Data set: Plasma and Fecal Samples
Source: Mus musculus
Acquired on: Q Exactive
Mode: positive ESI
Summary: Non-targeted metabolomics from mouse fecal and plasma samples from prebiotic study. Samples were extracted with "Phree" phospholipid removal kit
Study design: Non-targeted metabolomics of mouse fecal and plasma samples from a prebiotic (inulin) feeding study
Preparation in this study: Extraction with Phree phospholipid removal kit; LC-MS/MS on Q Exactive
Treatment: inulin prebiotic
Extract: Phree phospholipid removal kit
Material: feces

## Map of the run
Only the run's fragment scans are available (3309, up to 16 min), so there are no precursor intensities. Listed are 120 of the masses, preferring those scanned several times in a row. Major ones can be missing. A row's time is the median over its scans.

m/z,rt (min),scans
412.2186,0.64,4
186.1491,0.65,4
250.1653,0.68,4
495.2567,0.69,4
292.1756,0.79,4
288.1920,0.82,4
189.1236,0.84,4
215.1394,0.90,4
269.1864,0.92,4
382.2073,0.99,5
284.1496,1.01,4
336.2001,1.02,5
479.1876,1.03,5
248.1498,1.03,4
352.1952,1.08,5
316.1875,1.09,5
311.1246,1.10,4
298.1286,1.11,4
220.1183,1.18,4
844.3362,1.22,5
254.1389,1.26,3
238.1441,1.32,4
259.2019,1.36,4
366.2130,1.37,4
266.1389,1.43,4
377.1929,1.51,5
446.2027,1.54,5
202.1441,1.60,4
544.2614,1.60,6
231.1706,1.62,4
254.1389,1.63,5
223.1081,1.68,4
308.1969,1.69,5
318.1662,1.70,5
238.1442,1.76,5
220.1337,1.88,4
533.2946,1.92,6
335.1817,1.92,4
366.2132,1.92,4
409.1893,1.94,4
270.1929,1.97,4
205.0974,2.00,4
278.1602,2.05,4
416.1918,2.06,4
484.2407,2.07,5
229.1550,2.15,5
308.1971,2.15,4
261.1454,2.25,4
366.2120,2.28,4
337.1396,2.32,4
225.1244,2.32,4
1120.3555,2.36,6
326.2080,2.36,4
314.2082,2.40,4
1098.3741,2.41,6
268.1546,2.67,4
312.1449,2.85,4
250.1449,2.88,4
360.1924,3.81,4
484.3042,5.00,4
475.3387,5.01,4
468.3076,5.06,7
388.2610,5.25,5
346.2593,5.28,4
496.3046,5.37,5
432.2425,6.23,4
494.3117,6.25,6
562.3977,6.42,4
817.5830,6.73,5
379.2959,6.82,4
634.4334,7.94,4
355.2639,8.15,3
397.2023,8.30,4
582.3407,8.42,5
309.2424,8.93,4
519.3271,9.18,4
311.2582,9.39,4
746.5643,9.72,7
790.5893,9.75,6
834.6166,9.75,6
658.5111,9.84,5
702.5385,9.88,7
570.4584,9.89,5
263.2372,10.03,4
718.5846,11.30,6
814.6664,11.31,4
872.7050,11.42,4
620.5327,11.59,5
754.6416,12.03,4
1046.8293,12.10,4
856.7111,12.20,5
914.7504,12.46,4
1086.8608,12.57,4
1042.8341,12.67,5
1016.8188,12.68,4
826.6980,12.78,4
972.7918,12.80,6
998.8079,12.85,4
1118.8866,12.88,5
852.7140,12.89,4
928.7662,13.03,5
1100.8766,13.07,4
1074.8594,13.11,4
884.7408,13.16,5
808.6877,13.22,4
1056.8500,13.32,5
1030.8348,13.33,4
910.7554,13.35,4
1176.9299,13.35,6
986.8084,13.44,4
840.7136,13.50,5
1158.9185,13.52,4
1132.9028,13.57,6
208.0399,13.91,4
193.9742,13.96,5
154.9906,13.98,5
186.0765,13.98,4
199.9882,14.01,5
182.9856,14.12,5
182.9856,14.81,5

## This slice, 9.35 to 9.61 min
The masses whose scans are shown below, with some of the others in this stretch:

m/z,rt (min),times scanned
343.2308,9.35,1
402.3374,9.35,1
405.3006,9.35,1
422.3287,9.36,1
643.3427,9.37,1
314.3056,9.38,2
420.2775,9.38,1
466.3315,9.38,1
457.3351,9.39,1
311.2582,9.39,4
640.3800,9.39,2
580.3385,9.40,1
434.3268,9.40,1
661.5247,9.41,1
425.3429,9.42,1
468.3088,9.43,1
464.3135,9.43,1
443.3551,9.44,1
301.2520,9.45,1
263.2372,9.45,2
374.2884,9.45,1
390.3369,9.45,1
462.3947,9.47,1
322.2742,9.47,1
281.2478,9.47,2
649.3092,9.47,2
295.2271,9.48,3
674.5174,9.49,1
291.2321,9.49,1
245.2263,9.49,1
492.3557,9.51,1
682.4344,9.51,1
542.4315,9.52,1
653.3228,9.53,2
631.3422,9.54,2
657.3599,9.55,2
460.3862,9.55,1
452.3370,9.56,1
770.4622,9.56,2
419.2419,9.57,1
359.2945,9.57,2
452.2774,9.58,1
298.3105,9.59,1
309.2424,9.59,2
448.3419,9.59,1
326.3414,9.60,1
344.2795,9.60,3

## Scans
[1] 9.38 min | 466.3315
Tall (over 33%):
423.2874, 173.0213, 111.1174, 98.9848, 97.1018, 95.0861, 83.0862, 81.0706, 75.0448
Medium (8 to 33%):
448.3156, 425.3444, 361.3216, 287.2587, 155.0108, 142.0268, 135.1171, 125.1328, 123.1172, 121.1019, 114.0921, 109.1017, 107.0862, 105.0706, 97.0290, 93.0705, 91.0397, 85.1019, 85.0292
C23H49NO6P+; most likely C23H48NO6P as [M+H]+. No structure assigned. Estimated probability 0.95. Likely class: Glycerophospholipids.
Fragment ions:
- m/z 75.0448 C3H7O2+
- m/z 81.0706 C6H9+
- m/z 83.0862 C6H11+
- m/z 85.0292 C4H5O2+
- m/z 85.1019 C6H13+
- m/z 91.0397 C3H7O3+
- m/z 93.0705 C7H9+
- m/z 95.0861 C7H11+
- m/z 97.0290 C5H5O2+
- m/z 97.1018 C7H13+
- m/z 98.9848 H4O4P+
- m/z 105.0706 C8H9+
- m/z 107.0862 C8H11+
- m/z 109.1017 C8H13+
- m/z 111.1174 C8H15+
- m/z 114.0921 C6H12NO+
- m/z 121.1019 C9H13+
- m/z 123.1172 C9H15+
- m/z 125.1328 C9H17+
- m/z 135.1171 C10H15+
- m/z 142.0268 C2H9NO4P+
- m/z 155.0108 C3H8O5P+
- m/z 173.0213 C3H10O6P+
- m/z 287.2587 C17H35O3+
- m/z 423.2874 C21H44O6P+

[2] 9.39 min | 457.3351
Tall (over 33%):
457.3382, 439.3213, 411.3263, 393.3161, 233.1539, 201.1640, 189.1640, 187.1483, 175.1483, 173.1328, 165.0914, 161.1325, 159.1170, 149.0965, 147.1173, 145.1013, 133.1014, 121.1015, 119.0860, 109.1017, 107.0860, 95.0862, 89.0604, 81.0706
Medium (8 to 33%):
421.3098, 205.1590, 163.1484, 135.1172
Fragments with one fitting formula: 173.1328 C13H17+, 163.1484 C12H19+, 161.1325 C12H17+, 159.1170 C12H15+, 149.0965 C10H13O+, 147.1173 C11H15+, 145.1013 C11H13+, 135.1172 C10H15+, 133.1014 C10H13+, 121.1015 C9H13+, 119.0860 C9H11+, 109.1017 C8H13+, 107.0860 C8H11+, 95.0862 C7H11+, 89.0604 C4H9O2+, 81.0706 C6H9+. Possible markers: 89.0604 (polyethylene glycol unit). No confident formula. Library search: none.

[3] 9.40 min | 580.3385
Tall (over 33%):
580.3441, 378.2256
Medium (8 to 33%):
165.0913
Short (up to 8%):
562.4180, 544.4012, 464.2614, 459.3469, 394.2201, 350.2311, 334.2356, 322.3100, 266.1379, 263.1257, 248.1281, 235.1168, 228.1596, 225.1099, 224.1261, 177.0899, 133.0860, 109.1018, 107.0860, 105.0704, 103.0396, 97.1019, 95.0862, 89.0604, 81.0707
Fragments with one fitting formula: 105.0704 C8H9+, 103.0396 C4H7O3+, 95.0862 C7H11+, 81.0707 C6H9+. No confident formula. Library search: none.

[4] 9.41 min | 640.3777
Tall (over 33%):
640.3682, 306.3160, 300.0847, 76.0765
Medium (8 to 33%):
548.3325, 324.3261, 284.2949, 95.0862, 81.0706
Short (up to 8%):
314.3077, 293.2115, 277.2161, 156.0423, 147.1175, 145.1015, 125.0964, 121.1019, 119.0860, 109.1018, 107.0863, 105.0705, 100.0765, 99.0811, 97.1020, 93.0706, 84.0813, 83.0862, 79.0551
Fragments with one fitting formula: 125.0964 C8H13O+, 121.1019 C9H13+, 109.1018 C8H13+, 107.0863 C8H11+, 105.0705 C8H9+, 100.0765 C5H10NO+, 99.0811 C6H11O+, 97.1020 C7H13+, 95.0862 C7H11+, 93.0706 C7H9+, 84.0813 C5H10N+, 83.0862 C6H11+, 81.0706 C6H9+, 79.0551 C6H7+, 76.0765 C3H10NO+. No confident formula. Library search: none.

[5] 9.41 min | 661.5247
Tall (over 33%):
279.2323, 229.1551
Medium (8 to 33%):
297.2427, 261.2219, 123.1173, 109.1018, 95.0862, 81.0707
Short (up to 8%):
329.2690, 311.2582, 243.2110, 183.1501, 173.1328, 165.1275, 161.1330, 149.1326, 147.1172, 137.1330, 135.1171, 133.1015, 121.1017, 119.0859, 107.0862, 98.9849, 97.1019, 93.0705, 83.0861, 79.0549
Fragments with one fitting formula: 135.1171 C10H15+, 123.1173 C9H15+, 121.1017 C9H13+, 109.1018 C8H13+, 107.0862 C8H11+, 95.0862 C7H11+, 81.0707 C6H9+. No confident formula. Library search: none.

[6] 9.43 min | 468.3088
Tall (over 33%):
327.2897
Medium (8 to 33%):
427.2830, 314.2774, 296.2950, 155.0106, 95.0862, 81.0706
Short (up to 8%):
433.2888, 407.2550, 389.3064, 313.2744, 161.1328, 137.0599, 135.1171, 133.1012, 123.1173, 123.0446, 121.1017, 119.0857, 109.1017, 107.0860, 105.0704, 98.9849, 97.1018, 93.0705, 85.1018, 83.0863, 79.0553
Lipid: LPE 17:0 (C22H46NO7P, [M+H]+). The spectrum gives chain length, not branching or attachment site.
Fragment ions:
- m/z 81.0706 C6H9+
- m/z 83.0863 C6H11+
- m/z 85.1018 C6H13+
- m/z 93.0705 C7H9+
- m/z 95.0862 C7H11+
- m/z 97.1018 C7H13+
- m/z 98.9849 H4O4P+
- m/z 105.0704 C8H9+
- m/z 109.1017 C8H13+
- m/z 123.0446 C7H7O2+
- m/z 135.1171 C10H15+
- m/z 137.0599 C8H9O2+
- m/z 155.0106 C3H8O5P+
- m/z 296.2950 C19H38NO+
- m/z 327.2897 C20H39O3+
- m/z 407.2550 C20H40O6P+
- m/z 427.2830 C20H44O7P+

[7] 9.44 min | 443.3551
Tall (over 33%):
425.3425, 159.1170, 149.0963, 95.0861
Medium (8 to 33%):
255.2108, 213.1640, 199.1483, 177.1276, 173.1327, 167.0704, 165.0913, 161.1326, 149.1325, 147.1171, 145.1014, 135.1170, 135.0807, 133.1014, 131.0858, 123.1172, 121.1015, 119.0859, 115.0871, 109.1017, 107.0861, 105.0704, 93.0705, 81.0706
Fragments with one fitting formula: 173.1327 C13H17+, 161.1326 C12H17+, 159.1170 C12H15+, 149.1325 C11H17+, 149.0963 C10H13O+, 147.1171 C11H15+, 145.1014 C11H13+, 135.1170 C10H15+, 135.0807 C9H11O+, 133.1014 C10H13+, 131.0858 C10H11+, 123.1172 C9H15+, 121.1015 C9H13+, 119.0859 C9H11+, 115.0871 C5H11N2O+, 109.1017 C8H13+, 107.0861 C8H11+, 105.0704 C8H9+, 95.0861 C7H11+, 93.0705 C7H9+, 81.0706 C6H9+. No confident formula. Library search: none.

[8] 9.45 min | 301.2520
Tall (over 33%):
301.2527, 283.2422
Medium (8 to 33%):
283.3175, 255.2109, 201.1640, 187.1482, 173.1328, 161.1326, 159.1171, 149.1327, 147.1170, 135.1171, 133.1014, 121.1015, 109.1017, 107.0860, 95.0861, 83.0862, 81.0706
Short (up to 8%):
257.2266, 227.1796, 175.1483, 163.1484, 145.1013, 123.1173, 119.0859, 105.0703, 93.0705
Composition C21H33O+; not identified further. Estimated probability 1.00. Likely class: Steroids and steroid derivatives.
Fragment ions:
- m/z 81.0706 C6H9+
- m/z 83.0862 C6H11+
- m/z 93.0705 C7H9+
- m/z 95.0861 C7H11+
- m/z 105.0703 C8H9+
- m/z 107.0860 C8H11+
- m/z 109.1017 C8H13+
- m/z 119.0859 C9H11+
- m/z 121.1015 C9H13+
- m/z 123.1173 C9H15+
- m/z 133.1014 C10H13+
- m/z 135.1171 C10H15+
- m/z 145.1013 C11H13+
- m/z 147.1170 C11H15+
- m/z 149.1327 C11H17+
- m/z 159.1171 C12H15+
- m/z 161.1326 C12H17+
- m/z 163.1484 C12H19+
- m/z 173.1328 C13H17+
- m/z 175.1483 C13H19+
- m/z 187.1482 C14H19+
- m/z 201.1640 C15H21+
- m/z 227.1796 C17H23+
- m/z 255.2109 C19H27+
- m/z 257.2266 C19H29+
- m/z 283.2422 C21H31+
- m/z 301.2527 C21H33O+ precursor

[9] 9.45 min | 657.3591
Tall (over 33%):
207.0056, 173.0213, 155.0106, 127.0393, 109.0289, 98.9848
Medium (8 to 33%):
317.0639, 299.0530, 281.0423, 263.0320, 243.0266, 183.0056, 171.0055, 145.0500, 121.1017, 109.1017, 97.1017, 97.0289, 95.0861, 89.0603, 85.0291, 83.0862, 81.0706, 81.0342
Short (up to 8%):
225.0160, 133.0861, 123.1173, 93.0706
Fragments with one fitting formula: 145.0500 C6H9O4+, 133.0861 C6H13O3+, 127.0393 C6H7O3+, 123.1173 C9H15+, 121.1017 C9H13+, 109.1017 C8H13+, 109.0289 C6H5O2+, 97.1017 C7H13+, 97.0289 C5H5O2+, 95.0861 C7H11+, 93.0706 C7H9+, 89.0603 C4H9O2+, 85.0291 C4H5O2+, 83.0862 C6H11+, 81.0706 C6H9+, 81.0342 C5H5O+. Tentative formulas, best first: C35H54NaO10+, score 0.13. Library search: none.

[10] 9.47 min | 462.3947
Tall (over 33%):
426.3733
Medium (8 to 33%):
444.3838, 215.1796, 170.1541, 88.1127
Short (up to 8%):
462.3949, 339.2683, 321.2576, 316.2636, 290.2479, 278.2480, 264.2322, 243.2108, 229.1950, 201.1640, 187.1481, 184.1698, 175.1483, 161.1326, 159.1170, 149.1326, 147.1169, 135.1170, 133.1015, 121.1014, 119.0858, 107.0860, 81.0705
C29H52NO3+; most likely C29H51NO3 as [M+H]+. No structure assigned. Estimated probability 0.98.
Fragment ions:
- m/z 88.1127 C5H14N+
- m/z 170.1541 C10H20NO+
- m/z 201.1640 C15H21+
- m/z 215.1796 C16H23+
- m/z 426.3733 C29H48NO+
- m/z 444.3838 C29H50NO2+
- m/z 462.3949 C29H52NO3+ precursor

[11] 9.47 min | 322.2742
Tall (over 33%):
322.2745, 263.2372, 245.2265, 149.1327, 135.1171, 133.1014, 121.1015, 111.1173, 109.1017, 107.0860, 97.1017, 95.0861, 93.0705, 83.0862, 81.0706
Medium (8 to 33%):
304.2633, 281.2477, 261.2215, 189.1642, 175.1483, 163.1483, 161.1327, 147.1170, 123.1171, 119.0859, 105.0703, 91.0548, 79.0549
Tentatively the lipid NAE 18:3 (C20H35NO2, [M+H]+). Estimated probability 0.57.
Fragment ions:
- m/z 79.0549 C6H7+
- m/z 81.0706 C6H9+
- m/z 83.0862 C6H11+
- m/z 91.0548 C7H7+
- m/z 93.0705 C7H9+
- m/z 95.0861 C7H11+
- m/z 97.1017 C7H13+
- m/z 105.0703 C8H9+
- m/z 107.0860 C8H11+
- m/z 109.1017 C8H13+
- m/z 111.1173 C8H15+
- m/z 119.0859 C9H11+
- m/z 121.1015 C9H13+
- m/z 123.1171 C9H15+
- m/z 133.1014 C10H13+
- m/z 135.1171 C10H15+
- m/z 147.1170 C11H15+
- m/z 149.1327 C11H17+
- m/z 161.1327 C12H17+
- m/z 163.1483 C12H19+
- m/z 175.1483 C13H19+
- m/z 189.1642 C14H21+
- m/z 245.2265 C18H29+
- m/z 261.2215 C18H29O+
- m/z 263.2372 C18H31O+
- m/z 281.2477 C18H33O2+
- m/z 304.2633 C20H34NO+
- m/z 322.2745 C20H36NO2+ precursor

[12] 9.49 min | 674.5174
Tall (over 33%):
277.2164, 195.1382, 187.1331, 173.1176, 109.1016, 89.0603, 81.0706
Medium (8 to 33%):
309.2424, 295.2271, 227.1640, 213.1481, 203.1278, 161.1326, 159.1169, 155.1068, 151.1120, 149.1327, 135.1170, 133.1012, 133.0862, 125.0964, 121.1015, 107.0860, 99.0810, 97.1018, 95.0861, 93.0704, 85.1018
Fragments with one fitting formula: 173.1176 C9H17O3+, 161.1326 C12H17+, 159.1169 C12H15+, 155.1068 C9H15O2+, 151.1120 C10H15O+, 149.1327 C11H17+, 135.1170 C10H15+, 133.1012 C10H13+, 133.0862 C6H13O3+, 125.0964 C8H13O+, 121.1015 C9H13+, 109.1016 C8H13+, 107.0860 C8H11+, 99.0810 C6H11O+, 97.1018 C7H13+, 95.0861 C7H11+, 93.0704 C7H9+, 89.0603 C4H9O2+, 85.1018 C6H13+, 81.0706 C6H9+. Possible markers: 133.0862 (polyethylene glycol unit), 89.0603 (polyethylene glycol unit). Tentative formulas, best first: C37H72NO9+, score 0.15. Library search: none.

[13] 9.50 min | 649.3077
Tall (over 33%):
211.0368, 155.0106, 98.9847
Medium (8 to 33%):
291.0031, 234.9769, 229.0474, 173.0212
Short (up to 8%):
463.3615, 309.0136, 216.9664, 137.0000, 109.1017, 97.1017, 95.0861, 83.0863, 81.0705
Best ion formula, uncertain: C27H55O13P2+. Estimated probability 0.61.
Fragment ions:
- m/z 81.0705 C6H9+
- m/z 95.0861 C7H11+
- m/z 98.9847 H4O4P+
- m/z 137.0000 C3H6O4P+
- m/z 155.0106 C3H8O5P+
- m/z 173.0212 C3H10O6P+
- m/z 211.0368 C6H12O6P+
- m/z 216.9664 C3H7O7P2+
- m/z 229.0474 C6H14O7P+
- m/z 234.9769 C3H9O8P2+
- m/z 291.0031 C6H13O9P2+
- m/z 309.0136 C6H15O10P2+

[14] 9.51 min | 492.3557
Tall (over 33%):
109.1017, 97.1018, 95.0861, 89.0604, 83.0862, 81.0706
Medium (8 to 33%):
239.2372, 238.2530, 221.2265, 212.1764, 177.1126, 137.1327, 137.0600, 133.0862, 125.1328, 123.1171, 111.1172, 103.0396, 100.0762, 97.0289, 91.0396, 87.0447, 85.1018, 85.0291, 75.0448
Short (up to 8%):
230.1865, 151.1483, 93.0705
Fragments with one fitting formula: 151.1483 C11H19+, 137.1327 C10H17+, 133.0862 C6H13O3+, 125.1328 C9H17+, 123.1171 C9H15+, 111.1172 C8H15+, 109.1017 C8H13+, 103.0396 C4H7O3+, 100.0762 C5H10NO+, 97.1018 C7H13+, 97.0289 C5H5O2+, 95.0861 C7H11+, 93.0705 C7H9+, 91.0396 C3H7O3+, 89.0604 C4H9O2+, 87.0447 C4H7O2+, 85.1018 C6H13+, 85.0291 C4H5O2+, 83.0862 C6H11+, 81.0706 C6H9+, 75.0448 C3H7O2+. Possible markers: 133.0862 (polyethylene glycol unit), 89.0604 (polyethylene glycol unit). No confident formula. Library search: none.

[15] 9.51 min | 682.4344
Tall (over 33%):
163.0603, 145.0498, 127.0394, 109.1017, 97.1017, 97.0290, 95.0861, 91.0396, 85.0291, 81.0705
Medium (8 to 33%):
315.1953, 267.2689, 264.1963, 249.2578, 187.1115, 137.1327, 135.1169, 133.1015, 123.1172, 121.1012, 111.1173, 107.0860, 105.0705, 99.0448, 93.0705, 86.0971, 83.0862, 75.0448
C33H64NO13+; most likely C33H60O13 as [M+NH4]+. No structure assigned. Estimated probability 0.71.
Fragment ions:
- m/z 75.0448 C3H7O2+
- m/z 81.0705 C6H9+
- m/z 83.0862 C6H11+
- m/z 85.0291 C4H5O2+
- m/z 91.0396 C3H7O3+
- m/z 93.0705 C7H9+
- m/z 95.0861 C7H11+
- m/z 97.0290 C5H5O2+
- m/z 97.1017 C7H13+
- m/z 99.0448 C5H7O2+
- m/z 105.0705 C8H9+
- m/z 107.0860 C8H11+
- m/z 109.1017 C8H13+
- m/z 111.1173 C8H15+
- m/z 121.1012 C9H13+
- m/z 123.1172 C9H15+
- m/z 127.0394 C6H7O3+
- m/z 133.1015 C10H13+
- m/z 135.1169 C10H15+
- m/z 137.1327 C10H17+
- m/z 145.0498 C6H9O4+
- m/z 163.0603 C6H11O5+
- m/z 187.1115 C13H15O+
- m/z 249.2578 C18H33+
- m/z 264.1963 C16H26NO2+
- m/z 267.2689 C18H35O+
- m/z 315.1953 C20H27O3+

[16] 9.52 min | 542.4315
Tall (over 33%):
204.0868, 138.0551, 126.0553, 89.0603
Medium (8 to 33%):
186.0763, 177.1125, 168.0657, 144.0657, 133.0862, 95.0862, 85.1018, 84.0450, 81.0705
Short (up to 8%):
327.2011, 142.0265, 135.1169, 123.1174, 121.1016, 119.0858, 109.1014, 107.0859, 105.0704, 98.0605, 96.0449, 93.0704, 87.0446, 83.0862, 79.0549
Fragments with one fitting formula: 144.0657 C6H10NO3+, 138.0551 C7H8NO2+, 133.0862 C6H13O3+, 126.0553 C6H8NO2+, 121.1016 C9H13+, 96.0449 C5H6NO+, 95.0862 C7H11+, 89.0603 C4H9O2+, 85.1018 C6H13+, 84.0450 C4H6NO+, 81.0705 C6H9+. Possible markers: 133.0862 (polyethylene glycol unit), 89.0603 (polyethylene glycol unit). No confident formula. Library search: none.

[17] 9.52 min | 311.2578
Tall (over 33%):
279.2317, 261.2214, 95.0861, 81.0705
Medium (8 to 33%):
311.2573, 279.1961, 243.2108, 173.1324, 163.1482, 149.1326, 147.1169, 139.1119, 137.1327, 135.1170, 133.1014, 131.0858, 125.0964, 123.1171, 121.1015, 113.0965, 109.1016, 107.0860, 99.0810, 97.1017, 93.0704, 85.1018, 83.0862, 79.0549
Tentatively the lipid FA 18:2;O methyl ester (C19H34O3, [M+H]+). Estimated probability 0.52.
Fragment ions:
- m/z 79.0549 C6H7+
- m/z 81.0705 C6H9+
- m/z 83.0862 C6H11+
- m/z 85.1018 C6H13+
- m/z 93.0704 C7H9+
- m/z 95.0861 C7H11+
- m/z 97.1017 C7H13+
- m/z 99.0810 C6H11O+
- m/z 107.0860 C8H11+
- m/z 109.1016 C8H13+
- m/z 113.0965 C7H13O+
- m/z 121.1015 C9H13+
- m/z 123.1171 C9H15+
- m/z 125.0964 C8H13O+
- m/z 131.0858 C10H11+
- m/z 133.1014 C10H13+
- m/z 135.1170 C10H15+
- m/z 137.1327 C10H17+
- m/z 139.1119 C9H15O+
- m/z 147.1169 C11H15+
- m/z 149.1326 C11H17+
- m/z 163.1482 C12H19+
- m/z 243.2108 C18H27+
- m/z 261.2214 C18H29O+
- m/z 279.2317 C18H31O2+
- m/z 311.2573 C19H35O3+ precursor

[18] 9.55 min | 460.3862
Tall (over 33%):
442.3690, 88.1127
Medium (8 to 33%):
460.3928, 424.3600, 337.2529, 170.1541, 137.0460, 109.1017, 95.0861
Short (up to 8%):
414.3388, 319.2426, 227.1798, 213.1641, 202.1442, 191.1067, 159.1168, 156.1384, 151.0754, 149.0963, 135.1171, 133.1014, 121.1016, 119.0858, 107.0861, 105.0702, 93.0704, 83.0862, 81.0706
Fragments with one fitting formula: 149.0963 C10H13O+, 137.0460 C5H5N4O+, 121.1016 C9H13+, 109.1017 C8H13+, 105.0702 C8H9+, 95.0861 C7H11+, 88.1127 C5H14N+, 81.0706 C6H9+. No confident formula. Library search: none.

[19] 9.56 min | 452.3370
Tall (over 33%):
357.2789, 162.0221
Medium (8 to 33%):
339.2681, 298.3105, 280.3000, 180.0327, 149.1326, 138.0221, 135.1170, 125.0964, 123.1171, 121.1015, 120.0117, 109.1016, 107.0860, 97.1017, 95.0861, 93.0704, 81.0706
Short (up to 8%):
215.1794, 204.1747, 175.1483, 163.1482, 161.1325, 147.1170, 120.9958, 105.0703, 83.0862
C26H46NO5+; most likely C26H42O5 as [M+NH4]+. No structure assigned. A better scan would help confirm this. Estimated probability 0.82.
Fragment ions:
- m/z 81.0706 C6H9+
- m/z 83.0862 C6H11+
- m/z 93.0704 C7H9+
- m/z 95.0861 C7H11+
- m/z 97.1017 C7H13+
- m/z 105.0703 C8H9+
- m/z 107.0860 C8H11+
- m/z 109.1016 C8H13+
- m/z 121.1015 C9H13+
- m/z 123.1171 C9H15+
- m/z 125.0964 C8H13O+
- m/z 135.1170 C10H15+
- m/z 147.1170 C11H15+
- m/z 149.1326 C11H17+
- m/z 161.1325 C12H17+
- m/z 163.1482 C12H19+
- m/z 175.1483 C13H19+
- m/z 204.1747 C14H22N+
- m/z 215.1794 C16H23+
- m/z 280.3000 C19H38N+
- m/z 298.3105 C19H40NO+
- m/z 339.2681 C24H35O+
- m/z 357.2789 C24H37O2+
Structure candidates for C26H42O5 [M+NH4]+, most likely first:
- CC(=O)OC1CC2CC(O)CCC2(C)C2CCC3(C)C(C(C)CCC(=O)O)CCC3C12: 15%
- CC(=O)OC1CC2C(CCC3CC(O)CCC32C)C2CCC(C(C)CCC(=O)O)C12C: 10%
- CC(=O)OC1CCC2(C)C(C1)CC(O)C1C2CCC2(C)C(C(C)CCC(=O)O)CCC12: 3%
- something else: 72%

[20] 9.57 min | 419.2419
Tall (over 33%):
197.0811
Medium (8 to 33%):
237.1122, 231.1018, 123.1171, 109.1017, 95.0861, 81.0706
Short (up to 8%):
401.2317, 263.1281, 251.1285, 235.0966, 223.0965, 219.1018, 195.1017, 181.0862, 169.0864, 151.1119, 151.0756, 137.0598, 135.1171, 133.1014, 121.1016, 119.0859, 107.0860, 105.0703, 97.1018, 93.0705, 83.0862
C24H35O6+; most likely C24H34O6 as [M+H]+. No structure assigned. Estimated probability 0.84. Likely class: Prenol lipids.
Fragment ions:
- m/z 81.0706 C6H9+
- m/z 83.0862 C6H11+
- m/z 93.0705 C7H9+
- m/z 95.0861 C7H11+
- m/z 97.1018 C7H13+
- m/z 107.0860 C8H11+
- m/z 109.1017 C8H13+
- m/z 119.0859 C9H11+
- m/z 121.1016 C9H13+
- m/z 123.1171 C9H15+
- m/z 133.1014 C10H13+
- m/z 135.1171 C10H15+
- m/z 151.0756 C9H11O2+
- m/z 151.1119 C10H15O+
- m/z 169.0864 C9H13O3+
- m/z 181.0862 C10H13O3+
- m/z 195.1017 C11H15O3+
- m/z 197.0811 C10H13O4+
- m/z 219.1018 C13H15O3+
- m/z 231.1018 C14H15O3+
- m/z 235.0966 C13H15O4+
- m/z 237.1122 C13H17O4+
- m/z 263.1281 C15H19O4+
- m/z 401.2317 C24H33O5+
Structure candidates for C24H34O6 [M+H]+, most likely first:
- COC1=C(OC)C(=O)C(CC=C(C)CCC=C(C)CCCC(C)C(=O)O)=C(C)C1=O (in silico): 11%
- something else: 89%

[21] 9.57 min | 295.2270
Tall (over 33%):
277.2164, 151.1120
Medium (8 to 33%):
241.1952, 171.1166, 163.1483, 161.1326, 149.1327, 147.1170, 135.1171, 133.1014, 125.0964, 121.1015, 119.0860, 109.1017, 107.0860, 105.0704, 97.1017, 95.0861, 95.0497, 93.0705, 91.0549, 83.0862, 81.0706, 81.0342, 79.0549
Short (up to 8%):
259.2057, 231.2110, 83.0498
C18H31O3+; most likely C18H30O3 as [M+H]+. No structure assigned. Estimated probability 0.98. Likely class: Fatty Acyls.
Fragment ions:
- m/z 79.0549 C6H7+
- m/z 81.0342 C5H5O+
- m/z 81.0706 C6H9+
- m/z 83.0498 C5H7O+
- m/z 83.0862 C6H11+
- m/z 91.0549 C7H7+
- m/z 93.0705 C7H9+
- m/z 95.0497 C6H7O+
- m/z 95.0861 C7H11+
- m/z 97.1017 C7H13+
- m/z 105.0704 C8H9+
- m/z 107.0860 C8H11+
- m/z 109.1017 C8H13+
- m/z 119.0860 C9H11+
- m/z 121.1015 C9H13+
- m/z 125.0964 C8H13O+
- m/z 133.1014 C10H13+
- m/z 135.1171 C10H15+
- m/z 147.1170 C11H15+
- m/z 149.1327 C11H17+
- m/z 151.1120 C10H15O+
- m/z 161.1326 C12H17+
- m/z 163.1483 C12H19+
- m/z 231.2110 C17H27+
- m/z 241.1952 C18H25+
- m/z 259.2057 C18H27O+
- m/z 277.2164 C18H29O2+

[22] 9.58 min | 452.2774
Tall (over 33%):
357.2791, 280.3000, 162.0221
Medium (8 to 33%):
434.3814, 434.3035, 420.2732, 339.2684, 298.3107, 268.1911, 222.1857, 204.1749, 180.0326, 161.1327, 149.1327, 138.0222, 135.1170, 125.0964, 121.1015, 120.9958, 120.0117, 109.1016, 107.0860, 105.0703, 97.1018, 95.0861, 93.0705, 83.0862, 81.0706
Fragments with one fitting formula: 161.1327 C12H17+, 149.1327 C11H17+, 135.1170 C10H15+, 125.0964 C8H13O+, 121.1015 C9H13+, 109.1016 C8H13+, 107.0860 C8H11+, 105.0703 C8H9+, 97.1018 C7H13+, 95.0861 C7H11+, 93.0705 C7H9+, 83.0862 C6H11+, 81.0706 C6H9+. No confident formula. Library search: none.

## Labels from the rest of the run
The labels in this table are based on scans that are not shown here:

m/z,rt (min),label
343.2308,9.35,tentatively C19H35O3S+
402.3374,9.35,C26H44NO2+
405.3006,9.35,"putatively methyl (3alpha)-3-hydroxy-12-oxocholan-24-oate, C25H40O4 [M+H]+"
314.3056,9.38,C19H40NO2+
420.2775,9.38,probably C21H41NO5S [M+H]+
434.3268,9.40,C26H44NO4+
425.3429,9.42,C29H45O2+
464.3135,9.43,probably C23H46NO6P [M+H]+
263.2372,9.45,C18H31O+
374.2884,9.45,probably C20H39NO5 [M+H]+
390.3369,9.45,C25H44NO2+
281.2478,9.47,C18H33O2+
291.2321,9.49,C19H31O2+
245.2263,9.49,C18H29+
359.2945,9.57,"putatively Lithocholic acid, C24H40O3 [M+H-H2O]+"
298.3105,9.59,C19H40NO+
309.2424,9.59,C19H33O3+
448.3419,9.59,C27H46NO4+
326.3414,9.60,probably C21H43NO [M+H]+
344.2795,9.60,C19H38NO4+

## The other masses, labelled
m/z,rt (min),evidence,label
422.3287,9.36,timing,probably [M+NH4]+ of the molecule that gives 405.3006 (C25H40O4)
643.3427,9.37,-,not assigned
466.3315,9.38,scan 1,probably C23H48NO6P [M+H]+
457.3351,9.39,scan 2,not assigned
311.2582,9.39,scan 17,"tentatively FA 18:2;O methyl ester, C19H34O3 [M+H]+"
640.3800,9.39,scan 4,not assigned
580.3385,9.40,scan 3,not assigned
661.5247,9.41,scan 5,not assigned
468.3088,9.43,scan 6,"LPE 17:0, C22H46NO7P [M+H]+"
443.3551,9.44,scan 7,not assigned
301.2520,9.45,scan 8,C21H33O+
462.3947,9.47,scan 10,probably C29H51NO3 [M+H]+
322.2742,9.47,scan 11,"tentatively NAE 18:3, C20H35NO2 [M+H]+"
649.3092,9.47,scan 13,tentatively C27H55O13P2+
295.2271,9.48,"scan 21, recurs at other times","probably C18H30O3 [M+H]+ (perhaps background, or a peak's tail)"
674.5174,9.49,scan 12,not assigned
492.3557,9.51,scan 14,not assigned
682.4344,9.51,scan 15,probably C33H60O13 [M+NH4]+
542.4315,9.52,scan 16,not assigned
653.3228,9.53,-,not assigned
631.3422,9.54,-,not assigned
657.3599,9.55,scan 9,not assigned
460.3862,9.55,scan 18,not assigned
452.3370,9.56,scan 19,probably C26H42O5 [M+NH4]+
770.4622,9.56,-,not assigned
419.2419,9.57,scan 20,probably C24H34O6 [M+H]+
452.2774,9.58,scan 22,not assigned

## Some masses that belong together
- At 9.35 min, 2 masses probably come from one molecule, putatively methyl (3alpha)-3-hydroxy-12-oxocholan-24-oate (C25H40O4): 405.3006 [M+H]+ and 422.3287 [M+NH4]+.